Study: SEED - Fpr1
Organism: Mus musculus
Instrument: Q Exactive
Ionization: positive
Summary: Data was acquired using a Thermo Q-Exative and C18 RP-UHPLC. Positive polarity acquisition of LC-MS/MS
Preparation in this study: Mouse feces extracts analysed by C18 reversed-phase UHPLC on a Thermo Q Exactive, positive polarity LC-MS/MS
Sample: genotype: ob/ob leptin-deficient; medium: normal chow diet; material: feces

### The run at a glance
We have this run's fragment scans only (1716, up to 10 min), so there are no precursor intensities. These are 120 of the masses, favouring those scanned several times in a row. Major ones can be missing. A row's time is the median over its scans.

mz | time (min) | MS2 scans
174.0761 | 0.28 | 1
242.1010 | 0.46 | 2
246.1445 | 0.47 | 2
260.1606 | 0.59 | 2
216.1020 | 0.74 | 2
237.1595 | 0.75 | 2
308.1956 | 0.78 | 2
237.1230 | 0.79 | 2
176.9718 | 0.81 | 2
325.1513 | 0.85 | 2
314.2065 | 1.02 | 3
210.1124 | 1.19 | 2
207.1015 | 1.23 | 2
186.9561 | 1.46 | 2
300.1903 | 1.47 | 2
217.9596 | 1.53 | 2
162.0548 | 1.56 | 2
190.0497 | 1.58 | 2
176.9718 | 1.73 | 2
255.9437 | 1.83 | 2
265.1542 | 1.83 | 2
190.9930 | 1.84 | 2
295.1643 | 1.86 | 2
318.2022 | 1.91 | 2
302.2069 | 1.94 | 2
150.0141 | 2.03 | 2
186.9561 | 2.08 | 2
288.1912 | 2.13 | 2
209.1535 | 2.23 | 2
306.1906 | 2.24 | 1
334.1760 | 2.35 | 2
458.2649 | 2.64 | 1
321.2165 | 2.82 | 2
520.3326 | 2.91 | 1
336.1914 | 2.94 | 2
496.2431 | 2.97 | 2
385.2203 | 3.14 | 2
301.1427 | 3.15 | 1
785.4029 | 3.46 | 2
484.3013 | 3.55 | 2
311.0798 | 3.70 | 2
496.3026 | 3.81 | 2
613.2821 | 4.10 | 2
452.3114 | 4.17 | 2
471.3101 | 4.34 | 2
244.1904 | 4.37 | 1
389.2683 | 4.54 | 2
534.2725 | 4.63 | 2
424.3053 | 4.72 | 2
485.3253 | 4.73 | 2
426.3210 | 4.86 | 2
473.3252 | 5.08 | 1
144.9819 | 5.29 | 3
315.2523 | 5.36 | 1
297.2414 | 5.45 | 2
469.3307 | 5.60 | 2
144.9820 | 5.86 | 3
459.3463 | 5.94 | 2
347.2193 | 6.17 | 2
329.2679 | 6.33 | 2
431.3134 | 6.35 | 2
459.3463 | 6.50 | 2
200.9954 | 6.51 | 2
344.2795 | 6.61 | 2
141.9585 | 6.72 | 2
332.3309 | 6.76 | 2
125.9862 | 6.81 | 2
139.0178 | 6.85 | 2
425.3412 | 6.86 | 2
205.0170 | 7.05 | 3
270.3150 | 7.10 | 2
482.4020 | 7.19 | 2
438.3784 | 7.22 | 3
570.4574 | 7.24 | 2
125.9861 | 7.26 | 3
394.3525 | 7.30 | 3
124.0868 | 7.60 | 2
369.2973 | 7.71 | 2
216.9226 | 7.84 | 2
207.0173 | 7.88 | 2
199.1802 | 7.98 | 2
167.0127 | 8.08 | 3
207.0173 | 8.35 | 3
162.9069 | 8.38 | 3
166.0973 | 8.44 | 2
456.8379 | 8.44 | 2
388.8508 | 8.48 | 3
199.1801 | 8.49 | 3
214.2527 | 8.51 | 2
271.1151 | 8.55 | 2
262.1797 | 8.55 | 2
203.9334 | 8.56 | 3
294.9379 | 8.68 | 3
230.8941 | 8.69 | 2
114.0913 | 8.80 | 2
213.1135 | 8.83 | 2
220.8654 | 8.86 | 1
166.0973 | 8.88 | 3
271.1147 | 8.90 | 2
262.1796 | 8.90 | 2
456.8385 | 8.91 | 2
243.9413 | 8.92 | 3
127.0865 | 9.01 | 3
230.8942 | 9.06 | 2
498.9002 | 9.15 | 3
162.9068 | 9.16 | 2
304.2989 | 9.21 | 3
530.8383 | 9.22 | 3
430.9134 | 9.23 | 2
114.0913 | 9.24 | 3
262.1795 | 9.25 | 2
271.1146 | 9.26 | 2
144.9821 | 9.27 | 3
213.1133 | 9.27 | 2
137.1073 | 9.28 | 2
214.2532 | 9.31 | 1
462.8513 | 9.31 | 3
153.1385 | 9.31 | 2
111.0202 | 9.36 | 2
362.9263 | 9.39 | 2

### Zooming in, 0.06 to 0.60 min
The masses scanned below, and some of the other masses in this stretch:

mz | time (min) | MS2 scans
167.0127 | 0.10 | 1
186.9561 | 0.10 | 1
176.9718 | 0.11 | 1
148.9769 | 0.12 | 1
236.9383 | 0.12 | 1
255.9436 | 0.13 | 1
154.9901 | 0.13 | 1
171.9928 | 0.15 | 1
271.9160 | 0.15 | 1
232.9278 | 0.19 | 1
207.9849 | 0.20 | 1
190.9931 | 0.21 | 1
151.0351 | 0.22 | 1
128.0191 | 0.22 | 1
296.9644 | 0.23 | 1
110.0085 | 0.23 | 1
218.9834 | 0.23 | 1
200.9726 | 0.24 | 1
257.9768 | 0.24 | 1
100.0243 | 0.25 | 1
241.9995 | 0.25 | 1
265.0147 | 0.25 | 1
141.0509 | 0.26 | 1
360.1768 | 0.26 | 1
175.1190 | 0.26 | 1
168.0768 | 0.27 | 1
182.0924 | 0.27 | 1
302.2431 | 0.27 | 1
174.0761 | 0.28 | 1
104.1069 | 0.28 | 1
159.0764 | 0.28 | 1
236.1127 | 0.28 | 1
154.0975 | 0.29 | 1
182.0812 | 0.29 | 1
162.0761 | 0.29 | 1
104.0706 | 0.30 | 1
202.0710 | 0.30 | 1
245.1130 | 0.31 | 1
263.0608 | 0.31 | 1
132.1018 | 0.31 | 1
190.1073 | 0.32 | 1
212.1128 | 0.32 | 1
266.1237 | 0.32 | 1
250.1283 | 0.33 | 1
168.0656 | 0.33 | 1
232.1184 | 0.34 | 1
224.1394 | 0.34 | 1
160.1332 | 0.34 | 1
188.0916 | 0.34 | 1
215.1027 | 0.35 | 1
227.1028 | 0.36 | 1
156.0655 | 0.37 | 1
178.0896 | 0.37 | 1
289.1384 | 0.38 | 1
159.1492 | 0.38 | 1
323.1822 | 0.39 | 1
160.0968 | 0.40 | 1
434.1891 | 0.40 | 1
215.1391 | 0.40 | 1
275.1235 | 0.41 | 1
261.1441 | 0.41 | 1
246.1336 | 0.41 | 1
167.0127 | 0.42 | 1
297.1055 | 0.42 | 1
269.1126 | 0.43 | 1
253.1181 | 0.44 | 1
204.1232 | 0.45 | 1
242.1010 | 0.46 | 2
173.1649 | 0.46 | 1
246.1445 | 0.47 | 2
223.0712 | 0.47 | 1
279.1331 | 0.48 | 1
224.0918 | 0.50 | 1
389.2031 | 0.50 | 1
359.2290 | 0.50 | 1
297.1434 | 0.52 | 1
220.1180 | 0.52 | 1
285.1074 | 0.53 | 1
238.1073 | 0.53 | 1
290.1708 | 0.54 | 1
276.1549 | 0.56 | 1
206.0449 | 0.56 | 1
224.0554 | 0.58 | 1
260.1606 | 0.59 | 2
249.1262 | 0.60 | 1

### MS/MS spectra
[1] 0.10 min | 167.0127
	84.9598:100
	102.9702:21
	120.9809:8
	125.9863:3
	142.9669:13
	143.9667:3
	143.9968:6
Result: Reads as calcium adduct ion (CaC5H7N2O2+). Confidence 0.86.

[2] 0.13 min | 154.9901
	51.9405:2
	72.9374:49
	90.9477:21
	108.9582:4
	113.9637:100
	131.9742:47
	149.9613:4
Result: Reads as inorganic or metal-containing ion. Confidence 0.80.

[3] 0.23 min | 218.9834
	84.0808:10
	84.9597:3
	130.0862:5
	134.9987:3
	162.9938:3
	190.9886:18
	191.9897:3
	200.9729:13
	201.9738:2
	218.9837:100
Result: Tentative composition C7H4N2NaO3S+. The call may need more than this one scan. Confidence 0.69.
Peaks: 218.9837 precursor; 190.9886 C6H4N2NaO2S+; 162.9938 C5H4N2NaOS+; 134.9987 C4H4N2NaS+

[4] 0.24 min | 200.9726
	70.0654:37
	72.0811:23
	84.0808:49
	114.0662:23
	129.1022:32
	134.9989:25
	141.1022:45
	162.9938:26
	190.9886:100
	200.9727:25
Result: Reads as iron adduct ion (FeC5H7NO4+). This scan alone may not settle the call. Confidence 0.94.

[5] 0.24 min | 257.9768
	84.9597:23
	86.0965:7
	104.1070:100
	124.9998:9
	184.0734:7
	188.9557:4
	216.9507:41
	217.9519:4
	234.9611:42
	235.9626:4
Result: Reads as inorganic or metal-containing ion. This scan alone may not settle the call. Confidence 0.78.

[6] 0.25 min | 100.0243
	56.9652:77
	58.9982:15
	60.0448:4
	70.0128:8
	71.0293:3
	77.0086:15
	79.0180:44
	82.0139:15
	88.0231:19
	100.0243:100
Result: Neutral losses: H2O to 82.0139, CH2O to 70.0128.

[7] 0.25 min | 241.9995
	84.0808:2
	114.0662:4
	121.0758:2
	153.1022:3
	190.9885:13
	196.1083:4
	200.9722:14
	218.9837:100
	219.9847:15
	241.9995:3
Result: Reads as inorganic or metal-containing ion. Confidence 0.80.

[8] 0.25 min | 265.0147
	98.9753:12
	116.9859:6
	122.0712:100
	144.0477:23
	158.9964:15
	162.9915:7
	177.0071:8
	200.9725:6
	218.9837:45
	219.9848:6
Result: Reads as inorganic or metal-containing ion. This scan alone may not settle the call. Confidence 0.75.

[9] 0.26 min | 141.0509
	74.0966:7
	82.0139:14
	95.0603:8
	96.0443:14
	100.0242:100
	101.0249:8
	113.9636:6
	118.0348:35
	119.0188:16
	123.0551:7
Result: Reads as magnesium adduct ion (MgC4H9N2O2+). Confidence 0.52.

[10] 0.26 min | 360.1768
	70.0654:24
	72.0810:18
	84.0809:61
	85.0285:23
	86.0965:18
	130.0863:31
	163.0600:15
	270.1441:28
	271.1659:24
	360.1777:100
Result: Tentative composition C15H26N3O7+. The call may need more than this one scan. Confidence 0.68.
Peaks: 360.1777 precursor; 271.1659 C13H23N2O4+; 270.1441 C12H20N3O4+; 163.0600 C6H11O5+; 130.0863 C6H12NO2+; 86.0965 C5H12N+; 85.0285 C4H5O2+; 84.0809 C5H10N+; 72.0810 C4H10N+; 70.0654 C4H8N+

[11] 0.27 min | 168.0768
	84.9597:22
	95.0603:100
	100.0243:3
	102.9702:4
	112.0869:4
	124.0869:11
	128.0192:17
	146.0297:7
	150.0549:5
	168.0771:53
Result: Likely Spinacine, O=C(O)C1Cc2[nH]cnc2CN1 (C7H9N3O2, [M+H]+). Confidence 0.84.
Possible structures for C7H9N3O2 [M+H]+ (probability): Spinacine, O=C(O)C1Cc2[nH]cnc2CN1 (0.84); something else (0.16)
Peaks: 168.0771 precursor; 124.0869 C6H10N3+; 95.0603 C5H7N2+

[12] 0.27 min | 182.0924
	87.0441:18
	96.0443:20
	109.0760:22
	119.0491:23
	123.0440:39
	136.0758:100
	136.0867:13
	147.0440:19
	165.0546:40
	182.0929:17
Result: Ion C8H12N3O2+, likely [M+H]+ of C8H11N3O2; structure open.

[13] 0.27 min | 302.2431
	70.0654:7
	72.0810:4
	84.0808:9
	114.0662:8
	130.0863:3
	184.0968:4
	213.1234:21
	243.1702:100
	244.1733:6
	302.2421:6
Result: Formula candidates: C15H32N3O3+, score 0.17. Neutral losses: C3H9N to 243.1702. By mass alone: 114.0662 C4H8N3O+, 84.0808 C5H10N+, 70.0654 C4H8N+.

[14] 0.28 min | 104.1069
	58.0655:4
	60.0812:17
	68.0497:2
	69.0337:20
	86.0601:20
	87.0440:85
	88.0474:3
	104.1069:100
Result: Ion formula C5H14NO+; adduct and structure open. Some main peaks are unassigned, so the spectrum may be mixed.

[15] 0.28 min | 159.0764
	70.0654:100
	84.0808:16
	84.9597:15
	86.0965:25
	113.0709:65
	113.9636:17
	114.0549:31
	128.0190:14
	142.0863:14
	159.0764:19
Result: Ion C6H11N2O3+, likely [M+H]+ of C6H10N2O3; structure open. Confidence 0.82.
Peaks: 159.0764 precursor; 114.0549 C5H8NO2+; 113.0709 C5H9N2O+; 84.0808 C5H10N+; 70.0654 C4H8N+

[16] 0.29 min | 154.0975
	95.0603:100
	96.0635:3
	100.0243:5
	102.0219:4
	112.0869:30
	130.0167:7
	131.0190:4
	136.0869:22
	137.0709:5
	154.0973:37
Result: Likely N-Acetylhistamine, CC(=O)NCCc1c[nH]cn1 (C7H11N3O, [M+H]+). Confidence 0.86.
Possible structures for C7H11N3O [M+H]+ (probability): N-Acetylhistamine, CC(=O)NCCc1c[nH]cn1 (0.86); something else (0.14)
Peaks: 154.0973 precursor; 137.0709 C7H9N2O+; 136.0869 C7H10N3+; 112.0869 C5H10N3+; 95.0603 C5H7N2+ from *CCc1c[nH]cn1

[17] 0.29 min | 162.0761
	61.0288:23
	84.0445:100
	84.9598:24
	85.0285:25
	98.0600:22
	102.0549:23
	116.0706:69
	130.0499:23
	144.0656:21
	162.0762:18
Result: Ion C6H12NO4+, likely [M+H]+ of C6H11NO4; structure open. Confidence 0.92.
Possible structures for C6H11NO4 [M+H]+ (probability): Glutamic acid gamma methyl ester, COC(=O)CCC(N)C(=O)O (0.15); methyl glutamate, COC(=O)C(N)CCC(=O)O (0.03); something else (0.82)
Peaks: 162.0762 precursor; 144.0656 C6H10NO3+; 130.0499 C5H8NO3+; 116.0706 C5H10NO2+; 102.0549 C4H8NO2+; 98.0600 C5H8NO+; 85.0285 C4H5O2+; 84.0445 C4H6NO+; 61.0288 C2H5O2+

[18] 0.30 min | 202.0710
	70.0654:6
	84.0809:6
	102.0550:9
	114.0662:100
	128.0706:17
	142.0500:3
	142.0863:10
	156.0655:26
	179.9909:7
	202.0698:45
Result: Ion C8H12NO5+, likely [M+H]+ of C8H11NO5; structure open.

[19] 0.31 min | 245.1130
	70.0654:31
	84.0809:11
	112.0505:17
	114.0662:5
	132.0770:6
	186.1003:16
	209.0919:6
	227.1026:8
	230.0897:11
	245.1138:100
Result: Ion C10H17N2O5+, likely [M+H]+ of C10H16N2O5; structure open. Confidence 0.77.
Possible structures for C10H16N2O5 [M+H]+ (probability): Prolylglutamic acid, O=C(O)CCC(NC(=O)C1CCCN1)C(=O)O (0.23); Glu-Pro, NC(CCC(=O)O)C(=O)N1CCCC1C(=O)O (0.04); something else (0.73)
Peaks: 245.1138 precursor; 230.0897 C9H14N2O5+•; 227.1026 C10H15N2O4+; 209.0919 C10H13N2O3+; 84.0809 C5H10N+; 70.0654 C4H8N+

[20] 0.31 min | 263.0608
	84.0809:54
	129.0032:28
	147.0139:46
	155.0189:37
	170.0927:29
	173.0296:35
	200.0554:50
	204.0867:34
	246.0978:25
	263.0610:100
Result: No confident match or formula.

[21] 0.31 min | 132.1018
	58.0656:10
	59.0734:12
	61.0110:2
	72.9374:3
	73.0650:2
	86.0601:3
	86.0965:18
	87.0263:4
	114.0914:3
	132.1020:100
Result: Ion C6H14NO2+, likely [M+H]+ of C6H13NO2; structure open. Confidence 0.90.
Peaks: 132.1020 precursor; 114.0914 C6H12NO+; 86.0965 C5H12N+; 86.0601 C4H8NO+; 73.0650 C4H9O+; 58.0656 C3H8N+

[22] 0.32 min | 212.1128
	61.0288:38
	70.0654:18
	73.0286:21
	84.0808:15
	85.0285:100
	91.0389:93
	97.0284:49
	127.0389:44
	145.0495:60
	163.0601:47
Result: [M+NH4]+ of C7H14O6; probably Methyl beta-galactoside, COC1OC(CO)C(O)C(O)C1O or a near isomer. Confidence 0.71.
Peaks: 163.0601 C6H11O5+; 145.0495 C6H9O4+; 127.0389 C6H7O3+; 97.0284 C5H5O2+; 91.0389 C3H7O3+; 85.0285 C4H5O2+; 73.0286 C3H5O2+; 61.0288 C2H5O2+

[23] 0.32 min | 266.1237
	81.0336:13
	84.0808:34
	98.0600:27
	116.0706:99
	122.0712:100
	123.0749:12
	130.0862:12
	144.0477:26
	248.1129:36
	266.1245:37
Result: Ion C10H20NO7+, likely [M+H]+ of C10H19NO7; structure open. Confidence 0.92.
Possible structures for C10H19NO7 [M+H]+ (probability): 1-[(3-carboxypropyl)amino]-1-deoxy-fructofuranose, O=C(O)CCCNCC1(O)OC(CO)C(O)C1O (0.37); O=C(O)CCCNCC1(O)OCC(O)C(O)C1O (0.03); something else (0.60)
Peaks: 266.1245 precursor; 248.1129 C10H18NO6+; 130.0862 C6H12NO2+; 116.0706 C5H10NO2+; 98.0600 C5H8NO+; 84.0808 C5H10N+; 81.0336 C5H5O+

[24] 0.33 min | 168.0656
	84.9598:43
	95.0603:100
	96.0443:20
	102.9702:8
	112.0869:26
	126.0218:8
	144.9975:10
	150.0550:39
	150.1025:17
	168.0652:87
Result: Ion formula C8H10NO3+; adduct and structure open. Some main peaks are unassigned, so the spectrum may be mixed.

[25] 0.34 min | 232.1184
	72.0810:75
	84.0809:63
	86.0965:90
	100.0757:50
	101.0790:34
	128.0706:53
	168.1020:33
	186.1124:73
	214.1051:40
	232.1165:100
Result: Ion C10H18NO5+, likely [M+H]+ of C10H17NO5; structure open. Confidence 0.84. Likely class: Carboxylic acids and derivatives.
Possible structures for C10H17NO5 [M+H]+ (probability): aminoadipic-acid-C4:0, CCCC(=O)NC(CCCC(=O)O)C(=O)O (0.06); CC(C)C(C(=O)O)N1CC(O)CC1C(=O)O (0.05); something else (0.89)
Peaks: 232.1165 precursor; 186.1124 C9H16NO3+; 168.1020 C9H14NO2+; 128.0706 C6H10NO2+; 100.0757 C5H10NO+; 86.0965 C5H12N+; 84.0809 C5H10N+; 72.0810 C4H10N+

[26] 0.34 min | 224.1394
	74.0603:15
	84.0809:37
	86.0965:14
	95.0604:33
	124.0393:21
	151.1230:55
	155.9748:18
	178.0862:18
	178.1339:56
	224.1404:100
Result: Ion C11H18N3O2+, likely [M+H]+ of C11H17N3O2; structure open. Confidence 0.76.
Possible structures for C11H17N3O2 [M+H]+ (probability): CC(C)CC1NC(C(=O)O)Cc2[nH]cnc21 (0.35); 2-(cyclopentylamino)-3-(1H-imidazol-5-yl)propanoic acid, O=C(O)C(Cc1cnc[nH]1)NC1CCCC1 (0.03); CCCCC1NC(C(=O)O)Cc2[nH]cnc21 (in silico) (0.03); something else (0.59)
Peaks: 224.1404 precursor; 178.1339 C10H16N3+; 178.0862 C10H12NO2+; 151.1230 C9H15N2+; 124.0393 C6H6NO2+; 95.0604 C5H7N2+; 86.0965 C5H12N+; 84.0809 C5H10N+; 74.0603 C3H8NO+

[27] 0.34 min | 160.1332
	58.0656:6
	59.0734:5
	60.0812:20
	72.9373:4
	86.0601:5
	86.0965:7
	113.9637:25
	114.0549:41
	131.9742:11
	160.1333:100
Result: Ion formula C8H18NO2+; adduct and structure open.

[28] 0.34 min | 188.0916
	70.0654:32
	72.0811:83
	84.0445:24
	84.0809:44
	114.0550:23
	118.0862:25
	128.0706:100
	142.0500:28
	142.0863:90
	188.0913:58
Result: Ion C8H14NO4+, likely [M+H]+ of C8H13NO4; structure open. Confidence 0.95.
Peaks: 188.0913 precursor; 142.0863 C7H12NO2+; 142.0500 C6H8NO3+; 128.0706 C6H10NO2+; 118.0862 C5H12NO2+; 114.0550 C5H8NO2+; 84.0809 C5H10N+; 84.0445 C4H6NO+; 72.0811 C4H10N+; 70.0654 C4H8N+

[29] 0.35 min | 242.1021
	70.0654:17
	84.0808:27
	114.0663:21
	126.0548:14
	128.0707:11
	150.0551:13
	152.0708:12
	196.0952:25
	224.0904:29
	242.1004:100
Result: By mass alone: 152.0708 C8H10NO2+, 128.0707 C6H10NO2+, 126.0548 C6H8NO2+, 114.0663 C4H8N3O+, 84.0808 C5H10N+, 70.0654 C4H8N+. Often a marker: 84.0808 (lysine or pipecolate immonium), 70.0654 (proline immonium); isomers are possible.

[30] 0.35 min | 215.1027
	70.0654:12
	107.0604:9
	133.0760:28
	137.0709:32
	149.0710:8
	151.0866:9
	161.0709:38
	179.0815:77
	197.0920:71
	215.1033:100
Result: Ion C9H15N2O4+, likely [M+H]+ of C9H14N2O4; structure open. Confidence 0.99.
Peaks: 215.1033 precursor; 197.0920 C9H13N2O3+; 179.0815 C9H11N2O2+; 161.0709 C9H9N2O+; 151.0866 C8H11N2O+; 149.0710 C8H9N2O+; 137.0709 C7H9N2O+; 133.0760 C8H9N2+; 107.0604 C6H7N2+; 70.0654 C4H8N+

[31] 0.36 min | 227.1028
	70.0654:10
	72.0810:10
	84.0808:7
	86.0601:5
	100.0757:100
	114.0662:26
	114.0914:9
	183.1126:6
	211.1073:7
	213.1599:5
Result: Comes out with scan 19, and together they fit one molecule, C10H16N2O5, as [M+H]+ there and [M+H-H2O]+ here. That would make the ion C10H15N2O4+.
Peaks: 183.1126 C9H15N2O2+; 114.0914 C6H12NO+; 100.0757 C5H10NO+; 86.0601 C4H8NO+; 84.0808 C5H10N+; 72.0810 C4H10N+; 70.0654 C4H8N+

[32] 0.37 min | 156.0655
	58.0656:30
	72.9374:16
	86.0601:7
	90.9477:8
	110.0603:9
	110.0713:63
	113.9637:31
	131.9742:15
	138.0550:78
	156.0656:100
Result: Ion formula C7H10NO3+; adduct and structure open.

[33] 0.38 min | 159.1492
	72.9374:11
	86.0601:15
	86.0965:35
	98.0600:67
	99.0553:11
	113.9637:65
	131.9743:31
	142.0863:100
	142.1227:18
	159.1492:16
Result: Ion formula C8H19N2O+; adduct and structure open. This scan alone may not settle the call. Some main peaks are unassigned, so the spectrum may be mixed.

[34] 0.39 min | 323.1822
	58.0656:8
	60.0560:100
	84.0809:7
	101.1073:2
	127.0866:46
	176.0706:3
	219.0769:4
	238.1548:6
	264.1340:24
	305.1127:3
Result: Tentative composition C14H23N6O3+. Confidence 0.58.
Peaks: 264.1340 C13H18N3O3+; 238.1548 C12H20N3O2+; 127.0866 C6H11N2O+; 84.0809 C5H10N+; 58.0656 C3H8N+

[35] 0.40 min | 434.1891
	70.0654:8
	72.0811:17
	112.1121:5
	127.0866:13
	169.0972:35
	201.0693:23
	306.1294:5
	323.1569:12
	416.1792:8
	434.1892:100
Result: Ion C17H32N5O4S2+, likely [M+H]+ of C17H31N5O4S2; structure open. Confidence 0.87.
Peaks: 434.1892 precursor; 416.1792 C17H30N5O3S2+; 323.1569 C12H27N4O2S2+; 306.1294 C12H24N3O2S2+; 169.0972 C8H13N2O2+; 127.0866 C6H11N2O+; 112.1121 C7H14N+; 72.0811 C4H10N+; 70.0654 C4H8N+

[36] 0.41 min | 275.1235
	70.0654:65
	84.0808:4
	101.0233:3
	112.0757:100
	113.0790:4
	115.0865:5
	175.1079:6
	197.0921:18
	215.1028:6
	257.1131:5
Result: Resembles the [M+H]+ spectrum of 2,5-Bis(acetylamino)pentanoic acid (CC(=O)NCCCC(NC(C)=O)C(=O)O, m/z 217.1183); the precursor differs by +C2H2O2. Likely C11H18N2O6, observed as [M+H]+. The formula is firmer than the structure.
Peaks: 257.1131 C11H17N2O5+; 215.1028 C9H15N2O4+; 197.0921 C9H13N2O3+; 175.1079 C7H15N2O3+; 115.0865 C5H11N2O+; 112.0757 C6H10NO+; 70.0654 C4H8N+

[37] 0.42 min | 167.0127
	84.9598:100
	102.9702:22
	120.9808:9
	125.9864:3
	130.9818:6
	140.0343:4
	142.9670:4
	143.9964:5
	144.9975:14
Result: Reads as inorganic or metal-containing ion. Confidence 0.80.

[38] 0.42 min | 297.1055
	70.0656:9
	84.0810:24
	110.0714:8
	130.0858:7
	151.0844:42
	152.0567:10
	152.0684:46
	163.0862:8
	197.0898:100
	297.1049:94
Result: Appears at about the same time as scan 36, and the two masses fit one molecule, C11H18N2O6, as [M+H]+ there and [M+Na]+ here. So this ion is probably C11H18N2NaO6+.
Possible structures for C11H18N2O6 [M+Na]+ (probability): CC(=O)NCCCC(NC(=O)CCC(=O)O)C(=O)O (in silico) (0.12); something else (0.88)
Peaks: 297.1049 precursor; 197.0898 C7H14N2NaO3+; 163.0862 C9H11N2O+; 152.0684 C6H11NNaO2+; 151.0844 C6H12N2NaO+; 130.0858 C6H12NO2+; 84.0810 C5H10N+; 70.0656 C4H8N+

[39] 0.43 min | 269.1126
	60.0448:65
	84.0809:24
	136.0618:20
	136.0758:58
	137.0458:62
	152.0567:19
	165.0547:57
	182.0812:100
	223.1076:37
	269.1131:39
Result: Tentatively Ser-Tyr, NC(CO)C(=O)NC(Cc1ccc(O)cc1)C(=O)O or a related isomer (C12H16N2O5, [M+H]+). Confidence 0.54. Likely class: Carboxylic acids and derivatives.
Peaks: 269.1131 precursor; 223.1076 C11H15N2O3+; 182.0812 C9H12NO3+; 165.0547 C9H9O3+; 136.0758 C8H10NO+; 84.0809 C5H10N+; 60.0448 C2H6NO+

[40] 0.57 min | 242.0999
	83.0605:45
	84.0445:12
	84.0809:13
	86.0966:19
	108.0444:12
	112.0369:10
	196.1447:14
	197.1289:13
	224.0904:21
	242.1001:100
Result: Ion formula C9H17NNaO5+; adduct and structure open.

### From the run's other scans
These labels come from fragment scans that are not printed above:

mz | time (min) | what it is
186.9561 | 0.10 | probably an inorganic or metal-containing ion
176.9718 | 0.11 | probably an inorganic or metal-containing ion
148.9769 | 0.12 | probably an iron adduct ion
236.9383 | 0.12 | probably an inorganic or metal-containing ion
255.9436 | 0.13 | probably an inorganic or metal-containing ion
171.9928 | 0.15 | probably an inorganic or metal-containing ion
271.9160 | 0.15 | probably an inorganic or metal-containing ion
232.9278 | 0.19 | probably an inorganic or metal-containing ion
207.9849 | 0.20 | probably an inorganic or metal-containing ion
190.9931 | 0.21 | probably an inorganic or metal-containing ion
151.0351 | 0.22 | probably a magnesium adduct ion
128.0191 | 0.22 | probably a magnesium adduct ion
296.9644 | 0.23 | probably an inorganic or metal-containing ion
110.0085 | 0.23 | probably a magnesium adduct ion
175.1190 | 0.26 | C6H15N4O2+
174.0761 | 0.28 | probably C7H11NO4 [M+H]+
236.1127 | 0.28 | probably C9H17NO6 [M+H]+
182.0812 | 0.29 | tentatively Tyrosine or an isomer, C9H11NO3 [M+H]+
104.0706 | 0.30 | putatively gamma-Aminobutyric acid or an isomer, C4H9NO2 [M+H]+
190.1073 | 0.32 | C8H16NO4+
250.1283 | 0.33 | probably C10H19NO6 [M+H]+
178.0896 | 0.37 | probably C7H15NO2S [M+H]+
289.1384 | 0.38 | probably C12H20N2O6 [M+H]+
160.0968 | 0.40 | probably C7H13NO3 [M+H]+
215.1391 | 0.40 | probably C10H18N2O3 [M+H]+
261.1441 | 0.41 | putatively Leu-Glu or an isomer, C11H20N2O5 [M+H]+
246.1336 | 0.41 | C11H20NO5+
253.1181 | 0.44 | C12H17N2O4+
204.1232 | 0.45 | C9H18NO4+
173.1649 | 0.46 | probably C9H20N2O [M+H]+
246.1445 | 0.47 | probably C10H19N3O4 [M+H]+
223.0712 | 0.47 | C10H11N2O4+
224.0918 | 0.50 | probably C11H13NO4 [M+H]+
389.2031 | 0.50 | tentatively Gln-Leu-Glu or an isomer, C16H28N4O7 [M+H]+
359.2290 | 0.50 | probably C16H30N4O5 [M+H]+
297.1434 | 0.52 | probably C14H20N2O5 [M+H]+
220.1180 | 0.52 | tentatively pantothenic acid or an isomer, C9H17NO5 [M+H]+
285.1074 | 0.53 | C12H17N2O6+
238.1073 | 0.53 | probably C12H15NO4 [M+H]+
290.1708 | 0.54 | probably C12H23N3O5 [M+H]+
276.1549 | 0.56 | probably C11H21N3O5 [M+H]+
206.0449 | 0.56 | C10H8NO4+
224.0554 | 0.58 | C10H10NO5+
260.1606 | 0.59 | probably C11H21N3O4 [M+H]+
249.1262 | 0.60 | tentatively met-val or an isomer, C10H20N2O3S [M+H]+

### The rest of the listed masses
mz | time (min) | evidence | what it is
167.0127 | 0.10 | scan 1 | probably a calcium adduct ion
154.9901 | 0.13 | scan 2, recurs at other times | probably an inorganic or metal-containing ion (perhaps background, or a peak's tail)
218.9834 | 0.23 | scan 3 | tentatively C7H4N2NaO3S+
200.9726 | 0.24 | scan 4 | probably an iron adduct ion
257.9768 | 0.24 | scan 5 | probably an inorganic or metal-containing ion
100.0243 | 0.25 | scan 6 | no label
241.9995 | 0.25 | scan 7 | probably an inorganic or metal-containing ion
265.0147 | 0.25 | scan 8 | probably an inorganic or metal-containing ion
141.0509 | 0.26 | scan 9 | probably a magnesium adduct ion
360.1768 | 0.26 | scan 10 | tentatively C15H26N3O7+
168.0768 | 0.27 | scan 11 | likely Spinacine, C7H9N3O2 [M+H]+
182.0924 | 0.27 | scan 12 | probably C8H11N3O2 [M+H]+
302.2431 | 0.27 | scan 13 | no label
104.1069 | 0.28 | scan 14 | probably C5H14NO+ (the spectrum may be mixed)
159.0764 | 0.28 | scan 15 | probably C6H10N2O3 [M+H]+
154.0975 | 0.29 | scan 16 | likely N-Acetylhistamine, C7H11N3O [M+H]+
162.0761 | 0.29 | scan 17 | probably C6H11NO4 [M+H]+
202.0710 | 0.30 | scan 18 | probably C8H11NO5 [M+H]+
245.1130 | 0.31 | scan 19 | probably C10H16N2O5 [M+H]+
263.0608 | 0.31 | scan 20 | no label
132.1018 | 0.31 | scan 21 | probably C6H13NO2 [M+H]+
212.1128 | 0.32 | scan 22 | likely Methyl beta-galactoside or an isomer, C7H14O6 [M+NH4]+
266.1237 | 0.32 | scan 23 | probably C10H19NO7 [M+H]+
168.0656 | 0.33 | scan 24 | probably C8H10NO3+ (the spectrum may be mixed)
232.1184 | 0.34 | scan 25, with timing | probably [M+H-H2O]+ of the molecule that gives 250.1283 (C10H19NO6)
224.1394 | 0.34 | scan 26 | probably C11H17N3O2 [M+H]+
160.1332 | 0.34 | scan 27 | probably C8H18NO2+
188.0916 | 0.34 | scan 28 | probably C8H13NO4 [M+H]+
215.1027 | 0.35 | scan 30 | probably C9H14N2O4 [M+H]+
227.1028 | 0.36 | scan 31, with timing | probably [M+H-H2O]+ of the molecule that gives 245.1130 (C10H16N2O5)
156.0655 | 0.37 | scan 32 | probably C7H10NO3+
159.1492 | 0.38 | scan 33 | probably C8H19N2O+ (the spectrum may be mixed)
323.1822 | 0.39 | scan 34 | tentatively C14H23N6O3+
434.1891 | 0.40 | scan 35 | probably C17H31N5O4S2 [M+H]+
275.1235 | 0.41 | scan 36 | probably C11H18N2O6 [M+H]+
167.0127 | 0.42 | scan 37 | probably an inorganic or metal-containing ion
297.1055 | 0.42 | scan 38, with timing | probably [M+Na]+ of the molecule that gives 275.1235 (C11H18N2O6)
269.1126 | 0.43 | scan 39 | tentatively Ser-Tyr or an isomer, C12H16N2O5 [M+H]+
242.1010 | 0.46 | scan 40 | probably C9H17NNaO5+
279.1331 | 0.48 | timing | probably [M+H-H2O]+ of the molecule that gives 297.1434 (C14H20N2O5)

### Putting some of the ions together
- At 0.31 min, 2 masses probably come from one molecule, C10H16N2O5: 245.1130 [M+H]+ and 227.1028 [M+H-H2O]+.
- At 0.33 min, 2 masses probably come from one molecule, C10H19NO6: 250.1283 [M+H]+ and 232.1184 [M+H-H2O]+.
- At 0.41 min, 2 masses probably come from one molecule, C11H18N2O6: 275.1235 [M+H]+ and 297.1055 [M+Na]+.
- At 0.52 min, 2 masses probably come from one molecule, C14H20N2O5: 297.1434 [M+H]+ and 279.1331 [M+H-H2O]+.